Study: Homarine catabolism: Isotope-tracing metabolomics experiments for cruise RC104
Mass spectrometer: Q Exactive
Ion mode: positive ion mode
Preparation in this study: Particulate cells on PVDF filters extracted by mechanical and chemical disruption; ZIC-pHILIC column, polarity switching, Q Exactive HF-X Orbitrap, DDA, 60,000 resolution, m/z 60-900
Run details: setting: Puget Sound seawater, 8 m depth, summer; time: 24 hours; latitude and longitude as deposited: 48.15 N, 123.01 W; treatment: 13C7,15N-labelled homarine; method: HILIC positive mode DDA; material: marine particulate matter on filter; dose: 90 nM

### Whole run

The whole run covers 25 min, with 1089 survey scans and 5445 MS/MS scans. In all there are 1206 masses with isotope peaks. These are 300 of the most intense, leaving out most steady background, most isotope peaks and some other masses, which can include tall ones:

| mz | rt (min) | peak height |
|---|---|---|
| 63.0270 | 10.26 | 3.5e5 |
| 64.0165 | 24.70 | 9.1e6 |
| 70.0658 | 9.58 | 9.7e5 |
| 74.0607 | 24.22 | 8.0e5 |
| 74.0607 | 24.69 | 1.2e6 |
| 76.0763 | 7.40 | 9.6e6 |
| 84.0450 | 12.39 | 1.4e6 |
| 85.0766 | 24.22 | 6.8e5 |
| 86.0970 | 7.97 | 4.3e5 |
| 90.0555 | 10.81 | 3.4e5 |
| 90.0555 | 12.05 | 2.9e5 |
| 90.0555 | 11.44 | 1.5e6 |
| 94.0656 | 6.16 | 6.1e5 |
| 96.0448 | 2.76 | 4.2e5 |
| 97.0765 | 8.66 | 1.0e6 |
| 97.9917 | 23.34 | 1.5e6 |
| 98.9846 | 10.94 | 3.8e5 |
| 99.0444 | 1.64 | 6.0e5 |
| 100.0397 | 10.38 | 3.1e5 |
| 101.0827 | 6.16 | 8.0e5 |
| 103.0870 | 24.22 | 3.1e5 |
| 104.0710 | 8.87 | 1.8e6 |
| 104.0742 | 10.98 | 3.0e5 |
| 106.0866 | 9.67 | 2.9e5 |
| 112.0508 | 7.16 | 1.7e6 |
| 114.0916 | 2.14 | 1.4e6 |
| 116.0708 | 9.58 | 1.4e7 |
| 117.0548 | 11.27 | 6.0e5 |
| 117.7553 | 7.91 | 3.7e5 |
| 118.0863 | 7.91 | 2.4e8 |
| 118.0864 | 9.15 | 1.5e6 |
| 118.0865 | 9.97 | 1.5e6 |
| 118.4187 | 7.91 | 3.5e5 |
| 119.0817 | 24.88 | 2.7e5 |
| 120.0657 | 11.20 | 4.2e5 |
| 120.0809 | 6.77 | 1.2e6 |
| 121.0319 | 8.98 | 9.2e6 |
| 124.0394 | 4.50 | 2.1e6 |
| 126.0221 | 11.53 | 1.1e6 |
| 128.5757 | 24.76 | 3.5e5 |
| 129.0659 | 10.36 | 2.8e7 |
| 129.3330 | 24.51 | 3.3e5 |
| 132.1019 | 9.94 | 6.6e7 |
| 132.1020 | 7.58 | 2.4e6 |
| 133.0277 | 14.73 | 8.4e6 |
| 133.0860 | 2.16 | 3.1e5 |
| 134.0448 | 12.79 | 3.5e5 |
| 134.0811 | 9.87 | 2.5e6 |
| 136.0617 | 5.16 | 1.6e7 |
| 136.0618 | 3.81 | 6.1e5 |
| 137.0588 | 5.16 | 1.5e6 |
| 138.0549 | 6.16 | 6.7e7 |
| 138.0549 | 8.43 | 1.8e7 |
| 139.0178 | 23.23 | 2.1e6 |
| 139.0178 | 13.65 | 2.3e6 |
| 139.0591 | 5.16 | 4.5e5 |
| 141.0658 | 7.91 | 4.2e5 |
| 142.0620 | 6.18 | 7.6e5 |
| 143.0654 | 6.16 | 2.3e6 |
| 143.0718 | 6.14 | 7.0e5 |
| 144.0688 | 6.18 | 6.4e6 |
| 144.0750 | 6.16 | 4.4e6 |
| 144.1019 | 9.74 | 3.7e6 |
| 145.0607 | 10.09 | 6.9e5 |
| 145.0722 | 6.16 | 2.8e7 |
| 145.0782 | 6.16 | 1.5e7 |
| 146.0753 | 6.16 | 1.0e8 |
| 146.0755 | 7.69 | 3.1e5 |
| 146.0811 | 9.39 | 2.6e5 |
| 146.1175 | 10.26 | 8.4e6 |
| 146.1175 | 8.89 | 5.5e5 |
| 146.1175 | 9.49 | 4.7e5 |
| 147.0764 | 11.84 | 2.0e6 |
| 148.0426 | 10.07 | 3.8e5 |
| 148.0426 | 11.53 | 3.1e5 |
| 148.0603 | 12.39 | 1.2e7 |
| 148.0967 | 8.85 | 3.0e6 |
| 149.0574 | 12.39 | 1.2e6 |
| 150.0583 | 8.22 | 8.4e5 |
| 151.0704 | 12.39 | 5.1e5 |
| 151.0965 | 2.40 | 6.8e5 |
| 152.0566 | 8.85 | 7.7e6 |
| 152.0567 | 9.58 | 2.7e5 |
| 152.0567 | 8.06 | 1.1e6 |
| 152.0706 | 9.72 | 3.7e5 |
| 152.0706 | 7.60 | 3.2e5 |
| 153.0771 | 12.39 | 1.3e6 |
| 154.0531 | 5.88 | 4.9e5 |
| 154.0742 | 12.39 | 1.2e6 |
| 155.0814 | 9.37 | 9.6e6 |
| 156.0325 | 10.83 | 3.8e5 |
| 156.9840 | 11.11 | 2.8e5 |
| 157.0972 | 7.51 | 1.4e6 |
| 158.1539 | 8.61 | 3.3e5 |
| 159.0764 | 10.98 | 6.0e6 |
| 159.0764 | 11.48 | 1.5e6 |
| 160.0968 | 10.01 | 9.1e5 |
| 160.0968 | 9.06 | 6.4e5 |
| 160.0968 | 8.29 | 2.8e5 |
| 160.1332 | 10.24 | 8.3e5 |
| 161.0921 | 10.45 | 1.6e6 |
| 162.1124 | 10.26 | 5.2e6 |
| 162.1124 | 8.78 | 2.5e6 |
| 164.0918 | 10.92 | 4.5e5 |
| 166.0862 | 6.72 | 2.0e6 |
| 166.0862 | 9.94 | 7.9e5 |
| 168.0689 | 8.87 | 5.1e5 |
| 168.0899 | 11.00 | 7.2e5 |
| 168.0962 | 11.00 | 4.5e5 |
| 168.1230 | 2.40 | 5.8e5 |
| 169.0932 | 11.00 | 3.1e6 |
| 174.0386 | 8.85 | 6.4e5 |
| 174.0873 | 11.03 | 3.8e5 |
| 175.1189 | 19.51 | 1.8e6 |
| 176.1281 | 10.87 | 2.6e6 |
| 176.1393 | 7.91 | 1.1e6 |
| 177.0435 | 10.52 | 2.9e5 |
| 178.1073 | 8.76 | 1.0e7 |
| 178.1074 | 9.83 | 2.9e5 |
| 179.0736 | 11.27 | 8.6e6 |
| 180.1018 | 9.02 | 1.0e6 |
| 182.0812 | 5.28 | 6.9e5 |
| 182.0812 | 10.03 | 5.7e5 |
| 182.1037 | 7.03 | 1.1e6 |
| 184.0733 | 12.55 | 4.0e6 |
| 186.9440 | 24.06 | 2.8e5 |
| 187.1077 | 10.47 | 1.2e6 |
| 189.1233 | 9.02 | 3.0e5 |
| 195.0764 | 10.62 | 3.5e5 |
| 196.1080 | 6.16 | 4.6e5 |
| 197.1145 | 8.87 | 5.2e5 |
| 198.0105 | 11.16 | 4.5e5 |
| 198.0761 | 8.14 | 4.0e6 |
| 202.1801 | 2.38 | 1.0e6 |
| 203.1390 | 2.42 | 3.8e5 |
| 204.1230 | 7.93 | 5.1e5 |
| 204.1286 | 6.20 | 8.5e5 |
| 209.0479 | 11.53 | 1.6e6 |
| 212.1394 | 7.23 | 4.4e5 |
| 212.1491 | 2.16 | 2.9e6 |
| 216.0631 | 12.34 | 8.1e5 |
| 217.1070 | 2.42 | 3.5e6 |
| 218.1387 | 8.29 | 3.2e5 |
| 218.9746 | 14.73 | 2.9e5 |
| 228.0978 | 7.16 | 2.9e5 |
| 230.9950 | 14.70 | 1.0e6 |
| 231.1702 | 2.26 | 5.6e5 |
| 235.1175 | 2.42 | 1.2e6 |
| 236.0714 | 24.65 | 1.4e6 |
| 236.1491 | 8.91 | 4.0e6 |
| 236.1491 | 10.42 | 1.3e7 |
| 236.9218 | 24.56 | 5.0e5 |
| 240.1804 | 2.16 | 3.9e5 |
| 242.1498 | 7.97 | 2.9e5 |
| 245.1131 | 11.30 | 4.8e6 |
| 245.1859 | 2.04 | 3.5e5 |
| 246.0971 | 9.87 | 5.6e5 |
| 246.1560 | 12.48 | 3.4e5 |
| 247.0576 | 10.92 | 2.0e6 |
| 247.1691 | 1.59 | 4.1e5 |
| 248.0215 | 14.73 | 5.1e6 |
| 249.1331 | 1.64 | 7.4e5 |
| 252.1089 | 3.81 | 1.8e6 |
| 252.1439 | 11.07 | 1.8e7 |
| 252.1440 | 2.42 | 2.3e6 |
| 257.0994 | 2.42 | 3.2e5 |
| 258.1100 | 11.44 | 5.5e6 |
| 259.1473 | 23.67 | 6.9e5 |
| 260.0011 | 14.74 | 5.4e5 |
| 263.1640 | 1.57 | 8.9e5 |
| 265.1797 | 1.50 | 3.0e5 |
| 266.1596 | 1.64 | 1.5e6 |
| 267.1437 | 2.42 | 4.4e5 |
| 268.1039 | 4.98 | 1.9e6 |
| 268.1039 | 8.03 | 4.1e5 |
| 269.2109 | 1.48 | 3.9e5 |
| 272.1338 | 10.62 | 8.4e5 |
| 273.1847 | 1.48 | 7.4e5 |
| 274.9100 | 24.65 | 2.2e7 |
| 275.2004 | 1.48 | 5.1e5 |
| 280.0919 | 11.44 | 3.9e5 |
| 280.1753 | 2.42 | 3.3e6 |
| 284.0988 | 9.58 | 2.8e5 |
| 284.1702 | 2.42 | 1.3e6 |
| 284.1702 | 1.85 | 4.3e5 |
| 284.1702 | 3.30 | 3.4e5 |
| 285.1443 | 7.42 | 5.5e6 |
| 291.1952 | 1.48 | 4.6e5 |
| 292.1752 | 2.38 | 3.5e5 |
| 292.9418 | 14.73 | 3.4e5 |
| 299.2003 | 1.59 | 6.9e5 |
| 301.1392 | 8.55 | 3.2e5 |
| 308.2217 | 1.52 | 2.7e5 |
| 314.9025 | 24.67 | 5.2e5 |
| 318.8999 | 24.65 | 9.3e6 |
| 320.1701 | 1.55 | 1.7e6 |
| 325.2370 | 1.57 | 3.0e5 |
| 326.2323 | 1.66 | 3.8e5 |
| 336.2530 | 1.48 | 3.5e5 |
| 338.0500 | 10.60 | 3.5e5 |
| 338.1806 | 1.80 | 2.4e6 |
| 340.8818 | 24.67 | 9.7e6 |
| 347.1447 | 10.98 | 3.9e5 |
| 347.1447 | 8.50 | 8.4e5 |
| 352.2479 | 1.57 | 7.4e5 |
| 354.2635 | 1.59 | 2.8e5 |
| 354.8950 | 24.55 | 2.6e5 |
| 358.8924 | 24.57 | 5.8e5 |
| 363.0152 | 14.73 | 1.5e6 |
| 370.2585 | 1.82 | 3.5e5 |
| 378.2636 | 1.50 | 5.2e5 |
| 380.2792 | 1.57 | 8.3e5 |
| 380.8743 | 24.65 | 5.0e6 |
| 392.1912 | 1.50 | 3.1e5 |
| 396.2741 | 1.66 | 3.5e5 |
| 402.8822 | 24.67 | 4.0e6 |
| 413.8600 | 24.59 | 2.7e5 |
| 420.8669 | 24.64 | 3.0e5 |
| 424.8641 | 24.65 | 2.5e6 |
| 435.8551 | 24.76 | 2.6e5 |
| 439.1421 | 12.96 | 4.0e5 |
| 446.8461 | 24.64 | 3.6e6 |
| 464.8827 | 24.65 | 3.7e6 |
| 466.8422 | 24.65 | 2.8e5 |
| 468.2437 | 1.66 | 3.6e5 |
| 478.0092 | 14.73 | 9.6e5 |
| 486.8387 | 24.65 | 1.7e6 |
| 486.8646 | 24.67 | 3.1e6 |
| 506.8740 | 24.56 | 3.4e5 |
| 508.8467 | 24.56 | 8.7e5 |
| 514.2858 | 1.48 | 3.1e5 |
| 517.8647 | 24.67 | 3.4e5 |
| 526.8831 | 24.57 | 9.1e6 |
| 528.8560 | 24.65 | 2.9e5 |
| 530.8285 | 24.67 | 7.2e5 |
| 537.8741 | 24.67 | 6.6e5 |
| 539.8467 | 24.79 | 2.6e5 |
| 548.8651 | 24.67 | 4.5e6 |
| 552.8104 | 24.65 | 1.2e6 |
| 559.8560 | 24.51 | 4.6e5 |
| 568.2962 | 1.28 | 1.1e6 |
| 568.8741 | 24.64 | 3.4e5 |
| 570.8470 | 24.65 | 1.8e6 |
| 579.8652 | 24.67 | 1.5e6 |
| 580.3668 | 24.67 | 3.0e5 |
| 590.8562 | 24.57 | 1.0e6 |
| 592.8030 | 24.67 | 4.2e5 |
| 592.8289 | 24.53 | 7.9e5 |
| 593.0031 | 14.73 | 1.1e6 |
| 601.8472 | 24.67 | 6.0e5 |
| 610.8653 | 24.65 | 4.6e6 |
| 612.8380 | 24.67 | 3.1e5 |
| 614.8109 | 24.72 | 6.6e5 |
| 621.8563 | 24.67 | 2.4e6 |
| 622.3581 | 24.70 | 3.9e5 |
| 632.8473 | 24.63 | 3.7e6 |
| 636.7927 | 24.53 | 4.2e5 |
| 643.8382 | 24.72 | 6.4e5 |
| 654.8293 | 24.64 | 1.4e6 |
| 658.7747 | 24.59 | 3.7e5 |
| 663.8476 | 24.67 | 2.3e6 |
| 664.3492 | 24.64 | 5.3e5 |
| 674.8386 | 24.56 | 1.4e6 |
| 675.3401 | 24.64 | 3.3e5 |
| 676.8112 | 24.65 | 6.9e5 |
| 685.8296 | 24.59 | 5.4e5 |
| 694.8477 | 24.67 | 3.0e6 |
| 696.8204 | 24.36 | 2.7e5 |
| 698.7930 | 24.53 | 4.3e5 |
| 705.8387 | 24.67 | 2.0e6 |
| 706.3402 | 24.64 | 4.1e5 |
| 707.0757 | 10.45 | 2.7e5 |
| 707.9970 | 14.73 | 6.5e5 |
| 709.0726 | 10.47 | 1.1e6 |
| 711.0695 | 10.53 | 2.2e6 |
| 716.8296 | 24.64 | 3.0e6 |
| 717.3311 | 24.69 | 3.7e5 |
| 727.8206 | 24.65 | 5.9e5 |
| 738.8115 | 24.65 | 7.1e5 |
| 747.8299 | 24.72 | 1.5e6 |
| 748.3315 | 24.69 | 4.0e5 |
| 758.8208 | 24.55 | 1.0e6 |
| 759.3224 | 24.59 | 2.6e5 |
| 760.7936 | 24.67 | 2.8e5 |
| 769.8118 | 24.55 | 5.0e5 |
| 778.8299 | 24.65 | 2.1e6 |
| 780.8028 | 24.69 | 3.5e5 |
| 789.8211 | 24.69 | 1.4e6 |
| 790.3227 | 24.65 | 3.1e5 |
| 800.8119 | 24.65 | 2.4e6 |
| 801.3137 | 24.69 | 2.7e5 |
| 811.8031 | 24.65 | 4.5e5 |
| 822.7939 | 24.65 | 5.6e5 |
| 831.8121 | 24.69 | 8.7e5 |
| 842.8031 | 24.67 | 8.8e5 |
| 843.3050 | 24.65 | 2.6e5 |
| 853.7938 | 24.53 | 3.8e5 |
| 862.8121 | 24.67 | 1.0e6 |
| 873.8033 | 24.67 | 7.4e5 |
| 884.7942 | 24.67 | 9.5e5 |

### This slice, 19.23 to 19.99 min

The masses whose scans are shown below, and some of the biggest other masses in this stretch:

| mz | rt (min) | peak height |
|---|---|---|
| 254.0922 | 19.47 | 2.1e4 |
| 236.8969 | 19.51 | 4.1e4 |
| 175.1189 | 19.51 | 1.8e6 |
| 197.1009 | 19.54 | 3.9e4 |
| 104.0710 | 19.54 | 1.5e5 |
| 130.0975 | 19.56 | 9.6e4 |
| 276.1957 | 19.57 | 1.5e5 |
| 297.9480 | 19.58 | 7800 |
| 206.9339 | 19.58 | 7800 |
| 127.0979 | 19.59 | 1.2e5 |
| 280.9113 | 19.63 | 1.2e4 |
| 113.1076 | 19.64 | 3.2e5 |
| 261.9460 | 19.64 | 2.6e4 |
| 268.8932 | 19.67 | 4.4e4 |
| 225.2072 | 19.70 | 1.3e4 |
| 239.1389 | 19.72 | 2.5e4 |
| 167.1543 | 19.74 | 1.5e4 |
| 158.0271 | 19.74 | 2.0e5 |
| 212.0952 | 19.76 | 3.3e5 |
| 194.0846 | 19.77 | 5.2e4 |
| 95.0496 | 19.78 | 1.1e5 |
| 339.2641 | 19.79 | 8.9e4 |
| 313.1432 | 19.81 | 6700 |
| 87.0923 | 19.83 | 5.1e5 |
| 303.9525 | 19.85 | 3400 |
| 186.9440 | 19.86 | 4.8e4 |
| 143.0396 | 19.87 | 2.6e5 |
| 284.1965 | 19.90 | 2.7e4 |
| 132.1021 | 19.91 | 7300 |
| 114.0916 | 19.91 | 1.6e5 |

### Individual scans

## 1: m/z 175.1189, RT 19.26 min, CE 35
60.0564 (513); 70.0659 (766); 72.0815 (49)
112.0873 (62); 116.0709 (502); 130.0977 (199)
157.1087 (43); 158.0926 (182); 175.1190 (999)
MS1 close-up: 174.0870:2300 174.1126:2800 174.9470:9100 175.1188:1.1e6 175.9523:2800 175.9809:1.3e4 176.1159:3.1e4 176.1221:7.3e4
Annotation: Neutral formula C6H14N4O2 ([M+H]+); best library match Arginine, SMILES C(N)(CCCNC(=N)N)C(=O)O. Compound class: Organic acids and derivatives / Carboxylic acids and derivatives.
Peaks:
- m/z 70.0659 C4H8N+
- m/z 72.0815 C4H10N+
- m/z 112.0873 C5H10N3+ loss of CH5NO2
- m/z 116.0709 C5H10NO2+ loss of CH5N3
- m/z 130.0977 C5H12N3O+ loss of CH3NO
- m/z 157.1087 C6H13N4O+ loss of H2O
- m/z 158.0926 C6H12N3O2+ loss of NH3
- m/z 175.1190 C6H15N4O2+ precursor

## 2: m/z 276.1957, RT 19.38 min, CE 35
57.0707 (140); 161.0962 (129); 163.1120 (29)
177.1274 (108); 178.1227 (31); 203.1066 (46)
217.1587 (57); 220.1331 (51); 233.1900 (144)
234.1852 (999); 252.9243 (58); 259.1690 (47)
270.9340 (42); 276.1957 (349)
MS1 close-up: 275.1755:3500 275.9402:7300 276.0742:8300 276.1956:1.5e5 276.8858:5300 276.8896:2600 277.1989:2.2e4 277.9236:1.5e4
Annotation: Composition C17H26NO2+; not identified further.
Peaks:
- m/z 57.0707 C4H9+
- m/z 161.0962 C11H13O+
- m/z 177.1274 C12H17O+ loss of C5H9NO
- m/z 203.1066 C13H15O2+ loss of C4H11N
- m/z 217.1587 C15H21O+ loss of C2H5NO
- m/z 220.1331 C13H18NO2+ loss of C4H8
- m/z 233.1900 C16H25O+ loss of HNCO
- m/z 234.1852 C15H24NO+ loss of C2H2O
- m/z 276.1957 C17H26NO2+ precursor
Ranked candidates for C17H25NO2 [M+H]+:
- CC(C)(C)c1cc(C2CC(=O)N2)cc(C(C)(C)C)c1O (in silico) (0.10)
- 3-(3,5-ditert-butyl-2-hydroxyphenyl)prop-2-enamide, CC(C)(C)c1cc(C=CC(N)=O)c(O)c(C(C)(C)C)c1 (0.03)
- other (0.87)

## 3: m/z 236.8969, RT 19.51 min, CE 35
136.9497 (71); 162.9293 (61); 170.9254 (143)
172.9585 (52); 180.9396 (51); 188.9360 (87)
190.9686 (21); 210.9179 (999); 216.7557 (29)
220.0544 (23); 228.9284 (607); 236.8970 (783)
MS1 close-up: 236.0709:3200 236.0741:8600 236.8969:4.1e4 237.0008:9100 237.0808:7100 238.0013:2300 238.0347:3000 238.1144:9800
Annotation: Likely inorganic or metal-containing ion.

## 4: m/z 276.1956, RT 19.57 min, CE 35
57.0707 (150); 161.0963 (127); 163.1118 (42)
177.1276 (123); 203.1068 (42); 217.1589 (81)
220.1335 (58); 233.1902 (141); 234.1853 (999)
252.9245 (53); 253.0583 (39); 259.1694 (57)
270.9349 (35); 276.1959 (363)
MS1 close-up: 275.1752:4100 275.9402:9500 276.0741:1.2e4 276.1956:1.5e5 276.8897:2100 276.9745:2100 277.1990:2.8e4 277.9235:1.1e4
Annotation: Composition C17H26NO2+; not identified further.
Peaks:
- m/z 57.0707 C4H9+
- m/z 161.0963 C11H13O+
- m/z 163.1118 C11H15O+
- m/z 177.1276 C12H17O+ loss of C5H9NO
- m/z 203.1068 C13H15O2+ loss of C4H11N
- m/z 217.1589 C15H21O+ loss of C2H5NO
- m/z 220.1335 C13H18NO2+ loss of C4H8
- m/z 233.1902 C16H25O+ loss of HNCO
- m/z 234.1853 C15H24NO+ loss of C2H2O
- m/z 259.1694 C17H23O2+ loss of NH3
- m/z 276.1959 C17H26NO2+ precursor
Ranked candidates for C17H25NO2 [M+H]+:
- CC(C)(C)c1cc(C2CC(=O)N2)cc(C(C)(C)C)c1O (in silico) (0.10)
- 3-(3,5-ditert-butyl-2-hydroxyphenyl)prop-2-enamide, CC(C)(C)c1cc(C=CC(N)=O)c(O)c(C(C)(C)C)c1 (0.03)
- other (0.87)

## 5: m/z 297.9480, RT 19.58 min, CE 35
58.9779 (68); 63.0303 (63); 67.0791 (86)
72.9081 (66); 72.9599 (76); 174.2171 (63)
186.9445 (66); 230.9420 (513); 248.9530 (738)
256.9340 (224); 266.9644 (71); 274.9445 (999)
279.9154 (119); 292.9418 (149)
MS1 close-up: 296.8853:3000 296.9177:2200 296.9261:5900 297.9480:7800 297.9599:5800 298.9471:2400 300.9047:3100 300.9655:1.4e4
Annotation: Likely inorganic or metal-containing ion.

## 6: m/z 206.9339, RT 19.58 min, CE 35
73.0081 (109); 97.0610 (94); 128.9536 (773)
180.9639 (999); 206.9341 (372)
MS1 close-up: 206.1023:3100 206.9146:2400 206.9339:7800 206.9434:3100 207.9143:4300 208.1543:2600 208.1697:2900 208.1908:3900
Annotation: Likely inorganic or metal-containing ion.

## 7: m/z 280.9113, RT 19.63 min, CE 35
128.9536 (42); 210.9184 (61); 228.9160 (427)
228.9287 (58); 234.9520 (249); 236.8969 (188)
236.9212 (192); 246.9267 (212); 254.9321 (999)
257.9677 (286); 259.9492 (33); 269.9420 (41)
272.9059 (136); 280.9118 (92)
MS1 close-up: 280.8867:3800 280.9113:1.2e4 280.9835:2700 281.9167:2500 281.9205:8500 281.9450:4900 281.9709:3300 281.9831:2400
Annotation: Likely inorganic or metal-containing ion.

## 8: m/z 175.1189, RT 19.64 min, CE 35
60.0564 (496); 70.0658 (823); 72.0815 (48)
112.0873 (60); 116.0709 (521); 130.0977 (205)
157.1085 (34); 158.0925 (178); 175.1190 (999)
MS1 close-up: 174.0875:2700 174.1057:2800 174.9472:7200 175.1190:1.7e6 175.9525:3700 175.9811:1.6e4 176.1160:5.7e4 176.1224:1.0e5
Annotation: [M+H]+ of Arginine (C6H14N4O2); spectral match. N=C(N)NCCCC(N)C(=O)O. Compound class: Organic acids and derivatives > Carboxylic acids and derivatives.
Peaks:
- m/z 70.0658 C4H8N+
- m/z 72.0815 C4H10N+
- m/z 112.0873 C5H10N3+ loss of CH5NO2
- m/z 116.0709 C5H10NO2+ loss of CH5N3
- m/z 130.0977 C5H12N3O+ loss of CH3NO
- m/z 157.1085 C6H13N4O+ loss of H2O
- m/z 158.0925 C6H12N3O2+ loss of NH3
- m/z 175.1190 C6H15N4O2+ precursor

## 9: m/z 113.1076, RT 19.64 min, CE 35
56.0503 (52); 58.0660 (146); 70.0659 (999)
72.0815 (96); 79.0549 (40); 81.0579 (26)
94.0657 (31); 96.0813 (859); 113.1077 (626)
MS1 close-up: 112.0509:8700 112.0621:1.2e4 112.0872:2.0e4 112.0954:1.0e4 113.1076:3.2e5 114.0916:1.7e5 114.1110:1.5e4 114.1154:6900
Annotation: Composition C6H13N2+; not identified further.
Peaks:
- m/z 56.0503 C3H6N+ loss of C3H7N
- m/z 58.0660 C3H8N+ loss of C3H5N
- m/z 70.0659 C4H8N+ loss of C2H5N
- m/z 72.0815 C4H10N+ loss of C2H3N
- m/z 96.0813 C6H10N+ loss of NH3
- m/z 113.1077 C6H13N2+ precursor

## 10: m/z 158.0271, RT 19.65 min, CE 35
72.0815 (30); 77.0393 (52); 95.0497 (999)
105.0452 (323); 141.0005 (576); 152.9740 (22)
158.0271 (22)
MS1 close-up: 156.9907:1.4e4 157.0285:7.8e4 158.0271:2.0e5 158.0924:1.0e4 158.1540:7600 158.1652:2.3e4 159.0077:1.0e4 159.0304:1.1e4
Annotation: [M+H]+ of Benzenesulfonamide (C6H7NO2S); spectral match. N=S(=O)(O)c1ccccc1 Isomers are not excluded.
Peaks:
- m/z 77.0393 C6H5+ phenyl
- m/z 95.0497 C6H7O+ loss of HNOS
- m/z 141.0005 C6H5O2S+ loss of NH3
- m/z 158.0271 C6H8NO2S+ precursor

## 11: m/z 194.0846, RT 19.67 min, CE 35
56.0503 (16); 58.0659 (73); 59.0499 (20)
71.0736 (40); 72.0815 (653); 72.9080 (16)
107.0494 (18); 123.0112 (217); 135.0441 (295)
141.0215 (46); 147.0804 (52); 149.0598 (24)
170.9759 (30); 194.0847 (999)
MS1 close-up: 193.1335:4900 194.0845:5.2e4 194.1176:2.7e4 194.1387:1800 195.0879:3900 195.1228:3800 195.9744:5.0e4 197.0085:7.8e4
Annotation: Best ion formula, uncertain: C7H16NO3S+.
Peaks:
- m/z 58.0659 C3H8N+
- m/z 72.0815 C4H10N+
- m/z 123.0112 C3H7O3S+ loss of C4H9N
- m/z 194.0847 C7H16NO3S+ precursor

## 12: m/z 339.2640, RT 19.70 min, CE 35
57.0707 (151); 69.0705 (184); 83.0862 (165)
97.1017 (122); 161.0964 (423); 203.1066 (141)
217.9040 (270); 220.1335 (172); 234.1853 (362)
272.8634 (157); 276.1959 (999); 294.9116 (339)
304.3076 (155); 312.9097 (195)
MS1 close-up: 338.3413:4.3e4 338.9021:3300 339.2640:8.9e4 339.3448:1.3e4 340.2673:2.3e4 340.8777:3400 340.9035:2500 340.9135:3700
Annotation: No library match. Formula candidates: C19H35N2O3+ 0.61. If right, neutral C19H34N2O3, [M+H]+. Assuming C19H35N2O3+: peaks explained: 276.1959 C17H26NO2+, 234.1853 C15H24NO+, 161.0964 C11H13O+, 97.1017 C7H13+, 83.0862 C6H11+, 69.0705 C5H9+, 57.0707 C4H9+.

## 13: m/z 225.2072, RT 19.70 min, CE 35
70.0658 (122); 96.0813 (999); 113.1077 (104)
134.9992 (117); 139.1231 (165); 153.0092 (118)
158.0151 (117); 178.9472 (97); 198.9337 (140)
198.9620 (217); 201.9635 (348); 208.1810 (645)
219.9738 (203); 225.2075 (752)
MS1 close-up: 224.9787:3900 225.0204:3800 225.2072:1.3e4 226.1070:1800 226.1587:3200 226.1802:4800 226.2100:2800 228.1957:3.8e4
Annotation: Best ion formula, uncertain: C12H25N4+. This spectrum alone may not be enough to confirm it.
Peaks:
- m/z 70.0658 C4H8N+
- m/z 96.0813 C6H10N+
- m/z 113.1077 C6H13N2+
- m/z 139.1231 C8H15N2+ loss of C4H10N2
- m/z 208.1810 C12H22N3+ loss of NH3
- m/z 225.2075 C12H25N4+ precursor
Ranked candidates for C12H24N4 [M+H]+:
- CC1CC2NC(C)NC3NC(C)CC(N1)C23 (0.17)
- 5,12-dimethyl-1,4,8,11-tetrazacyclotetradeca-4,11-diene, CC1=NCCNCCC(C)=NCCNCC1 (0.11)
- CC1CC2NC(C)CC3NC(C)CC(N1)N32 (0.04)
- other (0.68)

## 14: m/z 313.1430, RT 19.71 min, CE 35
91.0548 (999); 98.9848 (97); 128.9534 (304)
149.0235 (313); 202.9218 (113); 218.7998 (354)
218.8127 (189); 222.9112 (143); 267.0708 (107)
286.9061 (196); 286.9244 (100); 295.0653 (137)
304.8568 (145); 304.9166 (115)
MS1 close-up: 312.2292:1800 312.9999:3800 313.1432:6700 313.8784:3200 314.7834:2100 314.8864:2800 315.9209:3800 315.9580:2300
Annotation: [M+H]+ of C19H20O4; a weak lead is Benzyl butyl phthalate, CCCCOC(=O)c1ccccc1C(=O)OCc1ccccc1 or something close to it. Some main peaks are unassigned, so the spectrum may be mixed.

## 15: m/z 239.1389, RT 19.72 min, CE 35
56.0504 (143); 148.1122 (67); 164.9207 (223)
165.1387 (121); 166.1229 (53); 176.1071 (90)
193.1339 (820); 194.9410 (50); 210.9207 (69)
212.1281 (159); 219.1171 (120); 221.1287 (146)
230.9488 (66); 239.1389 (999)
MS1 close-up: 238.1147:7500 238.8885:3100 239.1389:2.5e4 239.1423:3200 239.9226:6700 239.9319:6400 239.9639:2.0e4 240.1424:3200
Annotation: Composition C12H19N2O3+; not identified further.
Peaks:
- m/z 56.0504 C3H6N+
- m/z 148.1122 C10H14N+ loss of C2H5NO3
- m/z 165.1387 C10H17N2+ loss of C2H2O3
- m/z 166.1229 C10H16NO+ loss of C2H3NO2
- m/z 176.1071 C11H14NO+ loss of CH5NO2
- m/z 193.1339 C11H17N2O+ loss of CH2O2
- m/z 212.1281 C11H18NO3+ loss of HCN
- m/z 221.1287 C12H17N2O2+ loss of H2O
- m/z 239.1389 C12H19N2O3+ precursor

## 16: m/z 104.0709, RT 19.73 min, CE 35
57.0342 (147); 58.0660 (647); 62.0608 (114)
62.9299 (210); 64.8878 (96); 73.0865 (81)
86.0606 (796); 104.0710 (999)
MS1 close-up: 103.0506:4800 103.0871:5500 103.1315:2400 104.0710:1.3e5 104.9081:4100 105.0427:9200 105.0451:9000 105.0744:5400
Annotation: [M+H]+ of C4H9NO2; a weak lead is 3-aminoisobutanoic acid, CC(CN)C(=O)O or something close to it.
Peaks:
- m/z 57.0342 C3H5O+ loss of CH5NO
- m/z 58.0660 C3H8N+ loss of CH2O2
- m/z 62.0608 C2H8NO+ loss of C2H2O
- m/z 86.0606 C4H8NO+ loss of H2O
- m/z 104.0710 C4H10NO2+ precursor
Ranked candidates for C4H9NO2 [M+H]+:
- 3-aminoisobutanoic acid, CC(CN)C(=O)O (0.34)
- other (0.66)

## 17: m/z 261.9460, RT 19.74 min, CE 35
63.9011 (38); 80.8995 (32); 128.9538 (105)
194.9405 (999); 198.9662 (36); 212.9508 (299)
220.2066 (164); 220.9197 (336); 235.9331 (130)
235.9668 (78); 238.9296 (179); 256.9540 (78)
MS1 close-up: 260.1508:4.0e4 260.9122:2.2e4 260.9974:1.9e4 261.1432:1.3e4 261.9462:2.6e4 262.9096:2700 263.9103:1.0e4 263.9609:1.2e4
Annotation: Likely inorganic or metal-containing ion.

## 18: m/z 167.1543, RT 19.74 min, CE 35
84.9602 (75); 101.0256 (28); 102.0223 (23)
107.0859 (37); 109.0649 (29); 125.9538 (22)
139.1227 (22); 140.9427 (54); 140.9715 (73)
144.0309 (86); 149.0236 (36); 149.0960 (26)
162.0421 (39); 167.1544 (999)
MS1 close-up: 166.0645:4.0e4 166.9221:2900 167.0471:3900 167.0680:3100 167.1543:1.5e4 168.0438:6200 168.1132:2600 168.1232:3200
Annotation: Best ion formula, uncertain: C10H19N2+. This spectrum alone may not be enough to confirm it. The spectrum may be mixed.

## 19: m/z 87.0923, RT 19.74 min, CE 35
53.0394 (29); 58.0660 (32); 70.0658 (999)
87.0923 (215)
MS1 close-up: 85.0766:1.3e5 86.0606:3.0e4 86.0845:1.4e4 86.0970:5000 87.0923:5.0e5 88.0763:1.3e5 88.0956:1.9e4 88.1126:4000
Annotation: Likely formula C4H10N2 ([M+H]+, ion C4H11N2+).
Peaks:
- m/z 70.0658 C4H8N+ loss of NH3
- m/z 87.0923 C4H11N2+ precursor
Ranked candidates for C4H10N2 [M+H]+:
- 2-methylprop-1-ene-1,1-diamine, CC(C)=C(N)N (0.11)
- 1-imino-2-methylpropan-2-amine, CC(C)(N)C=N (0.04)
- but-3-ene-1,1-diamine, C=CCC(N)N (0.04)
- 2-(methylideneamino)propan-2-amine, C=NC(C)(C)N (0.04)
- pyrrolidin-3-amine, NC1CCNC1 (0.03)
- other (0.74)

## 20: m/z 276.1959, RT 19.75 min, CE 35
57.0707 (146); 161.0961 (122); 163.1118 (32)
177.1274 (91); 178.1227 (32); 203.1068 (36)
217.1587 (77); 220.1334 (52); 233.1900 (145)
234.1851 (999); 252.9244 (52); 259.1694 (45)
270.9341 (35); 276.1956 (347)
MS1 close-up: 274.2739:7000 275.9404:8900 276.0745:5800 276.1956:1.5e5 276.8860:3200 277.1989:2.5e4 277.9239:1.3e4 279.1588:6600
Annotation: Composition C17H26NO2+; not identified further.
Peaks:
- m/z 57.0707 C4H9+
- m/z 161.0961 C11H13O+
- m/z 177.1274 C12H17O+ loss of C5H9NO
- m/z 217.1587 C15H21O+ loss of C2H5NO
- m/z 220.1334 C13H18NO2+ loss of C4H8
- m/z 233.1900 C16H25O+ loss of HNCO
- m/z 234.1851 C15H24NO+ loss of C2H2O
- m/z 259.1694 C17H23O2+ loss of NH3
- m/z 276.1956 C17H26NO2+ precursor
Ranked candidates for C17H25NO2 [M+H]+:
- CC(C)(C)c1cc(C2CC(=O)N2)cc(C(C)(C)C)c1O (in silico) (0.10)
- 3-(3,5-ditert-butyl-2-hydroxyphenyl)prop-2-enamide, CC(C)(C)c1cc(C=CC(N)=O)c(O)c(C(C)(C)C)c1 (0.03)
- other (0.87)

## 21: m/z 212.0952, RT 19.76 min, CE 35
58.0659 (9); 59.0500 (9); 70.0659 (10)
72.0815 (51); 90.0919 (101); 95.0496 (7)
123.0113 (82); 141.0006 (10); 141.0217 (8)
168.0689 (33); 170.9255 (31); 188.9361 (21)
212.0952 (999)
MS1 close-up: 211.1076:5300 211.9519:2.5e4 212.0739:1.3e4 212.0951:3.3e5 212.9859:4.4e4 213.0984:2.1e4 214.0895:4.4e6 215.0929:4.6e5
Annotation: Composition C7H18NO4S+; not identified further.
Peaks:
- m/z 58.0659 C3H8N+
- m/z 59.0500 C3H7O+
- m/z 70.0659 C4H8N+
- m/z 72.0815 C4H10N+
- m/z 90.0919 C4H12NO+
- m/z 95.0496 C6H7O+
- m/z 123.0113 C3H7O3S+ loss of C4H11NO
- m/z 141.0217 C3H9O4S+ loss of C4H9N
- m/z 168.0689 C5H14NO3S+ loss of C2H4O
- m/z 212.0952 C7H18NO4S+ precursor

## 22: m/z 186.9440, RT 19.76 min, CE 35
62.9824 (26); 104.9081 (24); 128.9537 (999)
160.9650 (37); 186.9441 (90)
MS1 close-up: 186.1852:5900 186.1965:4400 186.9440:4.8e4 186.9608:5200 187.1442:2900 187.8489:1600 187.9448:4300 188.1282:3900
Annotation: Likely inorganic or metal-containing ion.

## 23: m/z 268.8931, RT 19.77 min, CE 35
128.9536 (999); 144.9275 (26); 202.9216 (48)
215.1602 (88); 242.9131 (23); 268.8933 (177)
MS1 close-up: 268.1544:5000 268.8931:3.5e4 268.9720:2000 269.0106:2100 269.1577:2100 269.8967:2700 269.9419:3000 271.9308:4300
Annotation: Likely inorganic or metal-containing ion.

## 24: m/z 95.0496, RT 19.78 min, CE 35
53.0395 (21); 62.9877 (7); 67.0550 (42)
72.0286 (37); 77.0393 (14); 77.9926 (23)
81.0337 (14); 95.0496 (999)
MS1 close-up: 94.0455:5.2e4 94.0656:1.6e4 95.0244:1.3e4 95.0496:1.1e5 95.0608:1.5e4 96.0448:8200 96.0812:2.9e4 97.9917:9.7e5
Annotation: Best ion formula, uncertain: C6H7O+.
Peaks:
- m/z 53.0395 C4H5+ loss of C2H2O
- m/z 67.0550 C5H7+ loss of CO
- m/z 77.0393 C6H5+ loss of H2O
- m/z 81.0337 C5H5O+ loss of CH2
- m/z 95.0496 C6H7O+ precursor

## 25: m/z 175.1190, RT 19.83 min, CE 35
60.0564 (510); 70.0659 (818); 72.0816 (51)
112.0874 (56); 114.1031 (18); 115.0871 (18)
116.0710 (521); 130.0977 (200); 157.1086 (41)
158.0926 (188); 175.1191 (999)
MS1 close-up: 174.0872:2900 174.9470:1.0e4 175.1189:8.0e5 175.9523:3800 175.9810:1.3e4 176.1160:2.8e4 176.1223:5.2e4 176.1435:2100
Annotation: [M+H]+, C6H14N4O2, N=C(N)NCCCC(N)C(=O)O, Arginine [level 2].
Peaks:
- m/z 70.0659 C4H8N+
- m/z 72.0816 C4H10N+
- m/z 112.0874 C5H10N3+ loss of CH5NO2
- m/z 114.1031 C5H12N3+ loss of CH3NO2
- m/z 115.0871 C5H11N2O+ loss of CH4N2O
- m/z 116.0710 C5H10NO2+ loss of CH5N3
- m/z 130.0977 C5H12N3O+ loss of CH3NO
- m/z 157.1086 C6H13N4O+ loss of H2O
- m/z 158.0926 C6H12N3O2+ loss of NH3
- m/z 175.1191 C6H15N4O2+ precursor

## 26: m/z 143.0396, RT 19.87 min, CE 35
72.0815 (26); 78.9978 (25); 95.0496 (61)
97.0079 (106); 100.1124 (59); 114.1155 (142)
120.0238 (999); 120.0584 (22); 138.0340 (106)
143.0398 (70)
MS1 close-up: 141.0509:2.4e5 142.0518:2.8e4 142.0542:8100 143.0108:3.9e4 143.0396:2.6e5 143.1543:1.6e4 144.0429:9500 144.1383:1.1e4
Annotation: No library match. No formula scored well. By mass alone: 95.0496 C6H7O+.

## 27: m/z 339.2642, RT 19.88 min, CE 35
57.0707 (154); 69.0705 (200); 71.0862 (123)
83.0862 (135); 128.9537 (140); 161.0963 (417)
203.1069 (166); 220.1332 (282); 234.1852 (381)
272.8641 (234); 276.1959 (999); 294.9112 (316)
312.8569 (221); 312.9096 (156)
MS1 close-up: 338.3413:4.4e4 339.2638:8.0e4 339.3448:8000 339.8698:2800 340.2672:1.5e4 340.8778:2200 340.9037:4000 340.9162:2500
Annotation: Best ion formula, uncertain: C19H35N2O3+. A better scan would help confirm this.
Peaks:
- m/z 57.0707 C4H9+
- m/z 69.0705 C5H9+
- m/z 71.0862 C5H11+
- m/z 83.0862 C6H11+
- m/z 161.0963 C11H13O+
- m/z 234.1852 C15H24NO+
- m/z 276.1959 C17H26NO2+

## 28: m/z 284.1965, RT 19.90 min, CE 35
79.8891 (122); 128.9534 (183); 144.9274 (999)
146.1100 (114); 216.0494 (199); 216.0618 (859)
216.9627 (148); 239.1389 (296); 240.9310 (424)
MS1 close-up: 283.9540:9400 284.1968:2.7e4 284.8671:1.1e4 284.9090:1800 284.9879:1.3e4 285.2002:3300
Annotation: Likely inorganic or metal-containing ion.

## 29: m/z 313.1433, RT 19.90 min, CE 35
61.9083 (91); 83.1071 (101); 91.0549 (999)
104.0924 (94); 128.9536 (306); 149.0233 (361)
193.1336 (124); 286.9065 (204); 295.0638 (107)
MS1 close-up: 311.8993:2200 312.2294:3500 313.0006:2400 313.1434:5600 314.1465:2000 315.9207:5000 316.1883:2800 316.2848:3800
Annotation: [M+H]+ of C19H20O4; a weak lead is Benzyl butyl phthalate, CCCCOC(=O)c1ccccc1C(=O)OCc1ccccc1 or something close to it. Class: Benzene and substituted derivatives. A better scan would help confirm this.
Peaks:
- m/z 91.0549 C7H7+
- m/z 149.0233 C8H5O3+
Ranked candidates for C19H20O4 [M+H]+:
- Benzyl butyl phthalate, CCCCOC(=O)c1ccccc1C(=O)OCc1ccccc1 (0.34)
- other (0.66)

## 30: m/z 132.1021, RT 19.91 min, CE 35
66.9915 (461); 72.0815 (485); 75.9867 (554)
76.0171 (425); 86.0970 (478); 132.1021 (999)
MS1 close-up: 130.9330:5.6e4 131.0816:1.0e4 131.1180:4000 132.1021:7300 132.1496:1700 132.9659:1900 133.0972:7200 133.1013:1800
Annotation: Likely formula C6H13NO2 ([M+H]+, ion C6H14NO2+).

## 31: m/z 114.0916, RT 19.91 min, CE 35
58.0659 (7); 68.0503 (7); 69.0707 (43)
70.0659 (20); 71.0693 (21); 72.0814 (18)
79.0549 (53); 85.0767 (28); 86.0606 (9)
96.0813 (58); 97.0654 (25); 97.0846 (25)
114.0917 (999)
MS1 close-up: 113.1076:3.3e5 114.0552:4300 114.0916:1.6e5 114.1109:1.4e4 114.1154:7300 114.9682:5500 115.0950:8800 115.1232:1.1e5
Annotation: Likely formula C6H11NO ([M+H]+, ion C6H12NO+).
Peaks:
- m/z 58.0659 C3H8N+ loss of C3H4O
- m/z 68.0503 C4H6N+ loss of C2H6O
- m/z 69.0707 C5H9+ loss of CH3NO
- m/z 70.0659 C4H8N+ loss of C2H4O
- m/z 72.0814 C4H10N+ loss of C2H2O
- m/z 79.0549 C6H7+ loss of H2O + NH3
- m/z 86.0606 C4H8NO+ loss of C2H4
- m/z 96.0813 C6H10N+ loss of H2O
- m/z 97.0654 C6H9O+ loss of NH3
- m/z 114.0917 C6H12NO+ precursor
Ranked candidates for C6H13NO2 [M+H-H2O]+:
- Aminocaproic acid, NCCCCCC(=O)O (0.08)
- Leucine, CC(C)CC(N)C(=O)O (0.03)
- other (0.89)

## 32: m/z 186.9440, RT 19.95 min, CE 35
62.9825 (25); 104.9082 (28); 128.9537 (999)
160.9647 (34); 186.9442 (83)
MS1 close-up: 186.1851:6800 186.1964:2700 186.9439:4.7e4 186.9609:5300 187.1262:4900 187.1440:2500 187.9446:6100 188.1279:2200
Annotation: Likely inorganic or metal-containing ion.

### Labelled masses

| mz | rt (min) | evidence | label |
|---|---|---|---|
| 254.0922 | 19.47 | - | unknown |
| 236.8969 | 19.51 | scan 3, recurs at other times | probably an inorganic or metal-containing ion (perhaps background, or a peak's tail) |
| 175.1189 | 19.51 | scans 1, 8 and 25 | putatively Arginine, C6H14N4O2 [M+H]+ |
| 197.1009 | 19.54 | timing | probably [M+Na]+ of the molecule that gives 175.1189 (putatively Arginine) |
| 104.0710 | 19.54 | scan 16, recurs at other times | tentatively 3-aminoisobutanoic acid or an isomer, C4H9NO2 [M+H]+ (perhaps background, or a peak's tail) |
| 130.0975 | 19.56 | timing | probably an in-source fragment of the molecule that gives 175.1189 (putatively Arginine) |
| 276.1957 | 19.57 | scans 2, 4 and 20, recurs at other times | C17H26NO2+ (perhaps background, or a peak's tail) |
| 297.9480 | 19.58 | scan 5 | probably an inorganic or metal-containing ion |
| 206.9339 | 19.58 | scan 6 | probably an inorganic or metal-containing ion |
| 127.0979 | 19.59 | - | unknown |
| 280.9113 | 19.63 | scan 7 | probably an inorganic or metal-containing ion |
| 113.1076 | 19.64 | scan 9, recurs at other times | C6H13N2+ (perhaps background, or a peak's tail) |
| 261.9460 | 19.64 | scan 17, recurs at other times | probably an inorganic or metal-containing ion (perhaps background, or a peak's tail) |
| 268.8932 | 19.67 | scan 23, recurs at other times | probably an inorganic or metal-containing ion (perhaps background, or a peak's tail) |
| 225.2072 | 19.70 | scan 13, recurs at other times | tentatively C12H25N4+ (perhaps background, or a peak's tail) |
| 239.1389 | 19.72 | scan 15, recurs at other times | C12H19N2O3+ (perhaps background, or a peak's tail) |
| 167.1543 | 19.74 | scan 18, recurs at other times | tentatively C10H19N2+ (the spectrum may be mixed) (perhaps background, or a peak's tail) |
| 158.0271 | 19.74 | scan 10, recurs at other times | putatively Benzenesulfonamide, C6H7NO2S [M+H]+ (perhaps background, or a peak's tail) |
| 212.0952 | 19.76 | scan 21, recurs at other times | C7H18NO4S+ (perhaps background, or a peak's tail) |
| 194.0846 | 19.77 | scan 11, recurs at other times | tentatively C7H16NO3S+ (perhaps background, or a peak's tail) |
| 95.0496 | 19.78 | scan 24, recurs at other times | tentatively C6H7O+ (perhaps background, or a peak's tail) |
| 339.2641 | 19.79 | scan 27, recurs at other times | tentatively C19H35N2O3+ (perhaps background, or a peak's tail) |
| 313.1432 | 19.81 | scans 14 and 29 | tentatively Benzyl butyl phthalate or an isomer, C19H20O4 [M+H]+ (the spectrum may be mixed), usually a lab contaminant |
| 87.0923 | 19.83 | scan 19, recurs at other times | probably C4H10N2 [M+H]+ (perhaps background, or a peak's tail) |
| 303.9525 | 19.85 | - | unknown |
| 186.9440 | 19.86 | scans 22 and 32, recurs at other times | probably an inorganic or metal-containing ion (perhaps background, or a peak's tail) |
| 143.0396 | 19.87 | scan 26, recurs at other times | unknown (perhaps background, or a peak's tail) |
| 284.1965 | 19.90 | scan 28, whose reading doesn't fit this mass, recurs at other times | unknown (perhaps background, or a peak's tail) |
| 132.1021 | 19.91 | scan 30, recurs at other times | probably C6H13NO2 [M+H]+ (perhaps background, or a peak's tail) |
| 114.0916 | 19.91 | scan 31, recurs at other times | probably C6H11NO [M+H]+ (perhaps background, or a peak's tail) |

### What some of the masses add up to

- At 19.51 min, 3 masses probably come from one molecule, putatively Arginine (C6H14N4O2): 175.1189 [M+H]+, 197.1009 [M+Na]+ and 130.0975 fragment.